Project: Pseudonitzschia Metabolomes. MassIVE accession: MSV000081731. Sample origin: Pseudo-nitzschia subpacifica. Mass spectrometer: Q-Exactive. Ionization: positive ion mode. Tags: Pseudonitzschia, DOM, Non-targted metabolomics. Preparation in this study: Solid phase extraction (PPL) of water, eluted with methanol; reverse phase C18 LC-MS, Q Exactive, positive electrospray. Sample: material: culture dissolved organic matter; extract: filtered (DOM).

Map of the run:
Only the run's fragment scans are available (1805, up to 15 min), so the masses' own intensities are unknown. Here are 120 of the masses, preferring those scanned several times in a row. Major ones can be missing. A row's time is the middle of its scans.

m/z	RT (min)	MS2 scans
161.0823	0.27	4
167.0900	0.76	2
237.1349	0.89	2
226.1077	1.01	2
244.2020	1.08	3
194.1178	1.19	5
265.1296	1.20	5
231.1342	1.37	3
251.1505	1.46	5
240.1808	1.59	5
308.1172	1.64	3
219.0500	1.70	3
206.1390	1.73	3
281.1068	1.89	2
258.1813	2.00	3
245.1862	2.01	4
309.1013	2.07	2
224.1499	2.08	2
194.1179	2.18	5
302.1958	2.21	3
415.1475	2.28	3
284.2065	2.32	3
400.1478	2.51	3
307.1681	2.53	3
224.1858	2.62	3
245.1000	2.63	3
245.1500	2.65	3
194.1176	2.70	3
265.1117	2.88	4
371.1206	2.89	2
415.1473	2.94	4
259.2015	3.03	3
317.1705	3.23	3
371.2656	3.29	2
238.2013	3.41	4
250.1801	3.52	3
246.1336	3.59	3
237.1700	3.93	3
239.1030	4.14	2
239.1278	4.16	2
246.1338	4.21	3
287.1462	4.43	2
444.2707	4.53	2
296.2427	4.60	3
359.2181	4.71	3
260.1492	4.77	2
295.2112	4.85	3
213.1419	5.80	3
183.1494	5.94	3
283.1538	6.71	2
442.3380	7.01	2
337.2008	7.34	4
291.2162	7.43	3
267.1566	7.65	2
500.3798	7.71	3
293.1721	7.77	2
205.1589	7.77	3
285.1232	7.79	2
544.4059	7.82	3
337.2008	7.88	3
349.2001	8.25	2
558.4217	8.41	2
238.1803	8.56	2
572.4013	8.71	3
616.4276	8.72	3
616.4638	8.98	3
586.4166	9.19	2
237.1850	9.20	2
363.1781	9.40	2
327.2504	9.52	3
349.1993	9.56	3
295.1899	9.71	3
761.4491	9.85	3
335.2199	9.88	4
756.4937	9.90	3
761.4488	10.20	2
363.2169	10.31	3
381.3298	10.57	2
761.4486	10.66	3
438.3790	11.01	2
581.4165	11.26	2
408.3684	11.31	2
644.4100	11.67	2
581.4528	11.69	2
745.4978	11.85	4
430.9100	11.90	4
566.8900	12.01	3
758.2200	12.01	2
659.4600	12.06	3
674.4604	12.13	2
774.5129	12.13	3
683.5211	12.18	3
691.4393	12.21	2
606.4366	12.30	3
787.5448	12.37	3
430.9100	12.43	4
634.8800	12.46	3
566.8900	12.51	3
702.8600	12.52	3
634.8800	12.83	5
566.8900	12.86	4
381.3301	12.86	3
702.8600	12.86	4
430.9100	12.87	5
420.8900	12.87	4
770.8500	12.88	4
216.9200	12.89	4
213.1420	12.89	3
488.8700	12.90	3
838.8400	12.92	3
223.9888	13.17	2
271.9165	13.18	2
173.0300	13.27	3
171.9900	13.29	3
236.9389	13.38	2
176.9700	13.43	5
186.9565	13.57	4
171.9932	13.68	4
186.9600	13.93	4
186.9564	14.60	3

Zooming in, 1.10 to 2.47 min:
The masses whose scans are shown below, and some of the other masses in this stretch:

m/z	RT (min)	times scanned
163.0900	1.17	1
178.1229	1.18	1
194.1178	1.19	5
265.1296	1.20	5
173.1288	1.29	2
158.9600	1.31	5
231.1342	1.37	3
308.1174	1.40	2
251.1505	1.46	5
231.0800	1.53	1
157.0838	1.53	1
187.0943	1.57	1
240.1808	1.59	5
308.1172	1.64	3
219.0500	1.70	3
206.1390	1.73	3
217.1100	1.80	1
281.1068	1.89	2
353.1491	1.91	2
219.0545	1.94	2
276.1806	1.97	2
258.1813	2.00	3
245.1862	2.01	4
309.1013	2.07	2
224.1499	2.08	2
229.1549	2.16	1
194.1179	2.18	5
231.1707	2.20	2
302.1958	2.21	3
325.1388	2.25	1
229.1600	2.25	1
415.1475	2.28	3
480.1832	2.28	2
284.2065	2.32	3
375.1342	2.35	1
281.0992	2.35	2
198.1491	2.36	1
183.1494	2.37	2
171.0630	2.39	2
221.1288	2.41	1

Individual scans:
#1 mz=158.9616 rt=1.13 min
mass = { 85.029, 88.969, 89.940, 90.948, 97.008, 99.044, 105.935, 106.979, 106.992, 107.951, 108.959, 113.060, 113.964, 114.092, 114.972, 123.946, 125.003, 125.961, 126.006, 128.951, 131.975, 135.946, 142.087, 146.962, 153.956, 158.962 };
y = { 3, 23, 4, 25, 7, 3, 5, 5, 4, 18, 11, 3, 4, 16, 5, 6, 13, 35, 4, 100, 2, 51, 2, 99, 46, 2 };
Reads as salt cluster ion.

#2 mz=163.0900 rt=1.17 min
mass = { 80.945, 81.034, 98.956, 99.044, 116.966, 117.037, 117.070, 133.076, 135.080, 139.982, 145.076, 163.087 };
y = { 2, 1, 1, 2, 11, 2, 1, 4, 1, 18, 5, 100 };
No confident formula. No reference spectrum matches.

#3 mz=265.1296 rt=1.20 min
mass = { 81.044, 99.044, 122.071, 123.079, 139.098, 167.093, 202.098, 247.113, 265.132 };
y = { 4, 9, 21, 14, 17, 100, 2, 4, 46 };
Ion C12H17N4O3+, likely [M+H]+ of C12H16N4O3; structure open.

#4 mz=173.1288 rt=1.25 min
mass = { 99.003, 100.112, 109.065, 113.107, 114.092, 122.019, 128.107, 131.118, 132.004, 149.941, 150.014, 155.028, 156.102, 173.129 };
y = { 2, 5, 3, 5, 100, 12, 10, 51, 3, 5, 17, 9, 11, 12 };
Neutral losses: NH3 to 156.102, C2H2O to 131.118. Likely N-(4-acetamidobutyl)acetamide, CC(=O)NCCCCNC(C)=O (C8H16N2O2, [M+H]+). Class: Carboxylic acids and derivatives.
Structure candidates for C8H16N2O2 [M+H]+, most likely first: N-(4-acetamidobutyl)acetamide, CC(=O)NCCCCNC(C)=O 0.72 | none of these 0.28

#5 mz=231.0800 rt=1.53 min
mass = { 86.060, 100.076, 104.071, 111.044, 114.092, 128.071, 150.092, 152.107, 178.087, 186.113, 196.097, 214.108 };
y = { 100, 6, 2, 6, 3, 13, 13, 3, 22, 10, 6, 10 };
By mass alone: 150.092 C9H12NO+, 128.071 C6H10NO2+, 111.044 C6H7O2+, 100.076 C5H10NO+, 86.060 C4H8NO+. Tentative formulas, best first: C9H15N2O3S+ 0.46. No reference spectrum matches.

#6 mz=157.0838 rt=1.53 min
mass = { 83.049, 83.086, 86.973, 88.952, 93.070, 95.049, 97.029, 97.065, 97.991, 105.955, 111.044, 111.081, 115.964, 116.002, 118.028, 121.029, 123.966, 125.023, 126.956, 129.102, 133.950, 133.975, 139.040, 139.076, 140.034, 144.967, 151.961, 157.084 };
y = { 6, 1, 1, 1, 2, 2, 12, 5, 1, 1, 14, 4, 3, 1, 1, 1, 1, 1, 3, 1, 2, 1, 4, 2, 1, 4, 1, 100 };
By mass alone: 111.044 C6H7O2+, 97.029 C5H5O2+, 83.049 C5H7O+. No confident formula. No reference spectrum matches.

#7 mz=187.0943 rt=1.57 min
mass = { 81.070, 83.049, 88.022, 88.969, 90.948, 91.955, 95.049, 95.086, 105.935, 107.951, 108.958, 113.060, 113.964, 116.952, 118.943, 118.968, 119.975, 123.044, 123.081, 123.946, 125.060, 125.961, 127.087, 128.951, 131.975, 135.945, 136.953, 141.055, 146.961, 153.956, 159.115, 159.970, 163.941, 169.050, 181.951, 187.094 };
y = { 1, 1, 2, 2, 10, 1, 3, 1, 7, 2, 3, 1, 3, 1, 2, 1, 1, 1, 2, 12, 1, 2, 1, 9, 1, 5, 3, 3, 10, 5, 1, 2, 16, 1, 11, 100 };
By mass alone: 141.055 C7H9O3+. No confident formula. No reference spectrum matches.

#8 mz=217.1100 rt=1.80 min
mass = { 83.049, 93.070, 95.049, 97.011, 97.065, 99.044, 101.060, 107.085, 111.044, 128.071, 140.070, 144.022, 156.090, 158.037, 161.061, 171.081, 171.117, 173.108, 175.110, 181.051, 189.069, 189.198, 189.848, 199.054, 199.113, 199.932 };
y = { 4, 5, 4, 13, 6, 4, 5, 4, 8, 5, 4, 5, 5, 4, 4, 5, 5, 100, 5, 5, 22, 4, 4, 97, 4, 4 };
By mass alone: 173.108 C11H13N2+, 171.117 C13H15+, 97.065 C6H9O+, 93.070 C7H9+. No confident formula. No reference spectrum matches.

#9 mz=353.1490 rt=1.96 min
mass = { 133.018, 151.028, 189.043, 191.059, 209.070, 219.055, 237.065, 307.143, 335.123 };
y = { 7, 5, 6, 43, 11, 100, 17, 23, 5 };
Neutral losses: CH2O2 to 307.143. Tentative formulas, best first: C12H25N4O6S+ 0.31; C16H27NaO5P+ 0.10. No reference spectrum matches.

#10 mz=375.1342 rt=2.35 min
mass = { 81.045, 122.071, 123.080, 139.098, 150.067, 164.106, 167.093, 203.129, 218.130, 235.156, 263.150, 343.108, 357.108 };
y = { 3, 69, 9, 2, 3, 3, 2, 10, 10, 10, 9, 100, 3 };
Neutral losses: CH4O to 343.108. By mass alone: 122.071 C6H8N3+. No confident formula. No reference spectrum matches.

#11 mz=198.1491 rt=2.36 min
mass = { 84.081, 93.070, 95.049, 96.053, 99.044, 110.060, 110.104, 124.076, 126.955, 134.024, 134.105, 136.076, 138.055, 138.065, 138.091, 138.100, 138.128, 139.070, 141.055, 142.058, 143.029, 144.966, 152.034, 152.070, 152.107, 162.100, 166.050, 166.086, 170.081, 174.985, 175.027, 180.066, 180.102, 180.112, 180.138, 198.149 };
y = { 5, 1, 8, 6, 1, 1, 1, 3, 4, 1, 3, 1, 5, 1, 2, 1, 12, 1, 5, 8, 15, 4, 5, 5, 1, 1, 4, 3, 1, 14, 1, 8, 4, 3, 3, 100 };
Neutral losses: H2O to 180.138, C2H4O2 to 138.128. The ion is C11H20NO2+.

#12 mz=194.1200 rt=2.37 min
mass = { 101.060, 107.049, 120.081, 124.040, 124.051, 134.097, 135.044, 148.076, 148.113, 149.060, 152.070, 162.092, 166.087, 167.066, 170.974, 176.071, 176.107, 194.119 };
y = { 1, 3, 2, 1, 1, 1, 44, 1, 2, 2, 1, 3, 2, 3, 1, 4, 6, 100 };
Ion C11H16NO2+, likely [M+H]+ of C11H15NO2; structure open.

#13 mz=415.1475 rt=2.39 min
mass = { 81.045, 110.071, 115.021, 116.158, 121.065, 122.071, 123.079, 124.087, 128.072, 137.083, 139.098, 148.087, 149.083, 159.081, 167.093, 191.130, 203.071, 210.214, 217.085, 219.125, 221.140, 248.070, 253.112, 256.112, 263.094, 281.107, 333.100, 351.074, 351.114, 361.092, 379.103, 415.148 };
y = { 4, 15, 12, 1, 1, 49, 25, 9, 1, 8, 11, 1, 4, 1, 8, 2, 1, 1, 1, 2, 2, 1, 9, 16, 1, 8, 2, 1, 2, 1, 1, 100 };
By mass alone: 167.093 C7H11N4O+, 139.098 C6H11N4+, 124.087 C6H10N3+, 122.071 C6H8N3+, 110.071 C5H8N3+. Commonly read as 110.071 (histidine immonium), though other structures fit. Tentative formulas, best first: C17H27N4O4S2+ 0.12. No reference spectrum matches.

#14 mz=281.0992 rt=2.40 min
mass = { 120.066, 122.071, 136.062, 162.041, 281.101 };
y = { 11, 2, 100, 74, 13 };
Tentatively 3-hydroxy-2-(7H-purin-6-ylcarbamoylamino)butanoic acid, CC(O)C(NC(=O)Nc1ncnc2nc[nH]c12)C(=O)O (C10H12N6O4, [M+H]+).
Structure candidates for C10H12N6O4 [M+H]+, most likely first: 3-hydroxy-2-(7H-purin-6-ylcarbamoylamino)butanoic acid, CC(O)C(NC(=O)Nc1ncnc2nc[nH]c12)C(=O)O 0.66 | none of these 0.34

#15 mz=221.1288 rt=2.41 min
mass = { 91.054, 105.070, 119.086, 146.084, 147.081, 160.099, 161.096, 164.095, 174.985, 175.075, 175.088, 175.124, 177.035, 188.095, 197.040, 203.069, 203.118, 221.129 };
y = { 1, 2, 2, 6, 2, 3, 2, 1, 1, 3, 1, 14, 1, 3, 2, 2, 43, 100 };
Ion C12H17N2O2+, likely [M+H]+ of C12H16N2O2; structure open.

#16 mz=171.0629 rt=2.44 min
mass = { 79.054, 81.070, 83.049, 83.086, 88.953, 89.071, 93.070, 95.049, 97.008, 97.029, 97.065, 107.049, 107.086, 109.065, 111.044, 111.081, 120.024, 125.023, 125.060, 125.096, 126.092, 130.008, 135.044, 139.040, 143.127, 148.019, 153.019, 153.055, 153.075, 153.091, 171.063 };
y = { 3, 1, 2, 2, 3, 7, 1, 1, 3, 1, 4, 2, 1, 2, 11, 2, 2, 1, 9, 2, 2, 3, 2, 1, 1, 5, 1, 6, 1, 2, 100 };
Ion C6H12NaO4+, likely [M+Na]+ of C6H12O4; structure open.

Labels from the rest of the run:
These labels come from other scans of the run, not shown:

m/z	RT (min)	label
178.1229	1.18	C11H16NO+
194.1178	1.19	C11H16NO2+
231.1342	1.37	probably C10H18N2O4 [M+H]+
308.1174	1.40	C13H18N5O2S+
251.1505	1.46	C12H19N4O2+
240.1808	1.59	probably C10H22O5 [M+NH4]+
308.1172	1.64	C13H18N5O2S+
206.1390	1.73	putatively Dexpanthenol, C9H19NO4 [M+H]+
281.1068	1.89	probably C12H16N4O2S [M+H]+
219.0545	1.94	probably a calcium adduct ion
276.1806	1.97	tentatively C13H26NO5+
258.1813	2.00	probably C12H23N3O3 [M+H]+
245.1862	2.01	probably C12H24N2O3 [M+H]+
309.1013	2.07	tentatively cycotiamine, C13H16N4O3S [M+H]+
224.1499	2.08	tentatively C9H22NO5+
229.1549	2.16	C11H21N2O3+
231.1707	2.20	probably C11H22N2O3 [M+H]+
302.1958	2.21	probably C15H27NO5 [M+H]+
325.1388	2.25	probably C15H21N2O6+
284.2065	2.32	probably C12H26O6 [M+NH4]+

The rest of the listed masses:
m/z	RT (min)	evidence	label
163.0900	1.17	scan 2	not assigned
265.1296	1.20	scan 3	probably C12H16N4O3 [M+H]+
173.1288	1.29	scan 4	likely N-(4-acetamidobutyl)acetamide, C8H16N2O2 [M+H]+
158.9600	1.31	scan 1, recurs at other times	probably a salt cluster ion (perhaps background, or a peak's tail)
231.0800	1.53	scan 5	not assigned
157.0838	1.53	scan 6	not assigned
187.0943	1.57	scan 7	not assigned
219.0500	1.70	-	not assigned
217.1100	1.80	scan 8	not assigned
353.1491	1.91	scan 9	not assigned
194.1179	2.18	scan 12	probably C11H15NO2 [M+H]+
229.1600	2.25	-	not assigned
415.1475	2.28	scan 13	not assigned
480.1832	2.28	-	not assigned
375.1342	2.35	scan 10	not assigned
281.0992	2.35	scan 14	tentatively 3-hydroxy-2-(7H-purin-6-ylcarbamoylamino)butanoic acid, C10H12N6O4 [M+H]+
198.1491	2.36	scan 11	probably C11H20NO2+
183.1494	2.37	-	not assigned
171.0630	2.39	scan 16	probably C6H12O4 [M+Na]+
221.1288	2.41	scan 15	probably C12H16N2O2 [M+H]+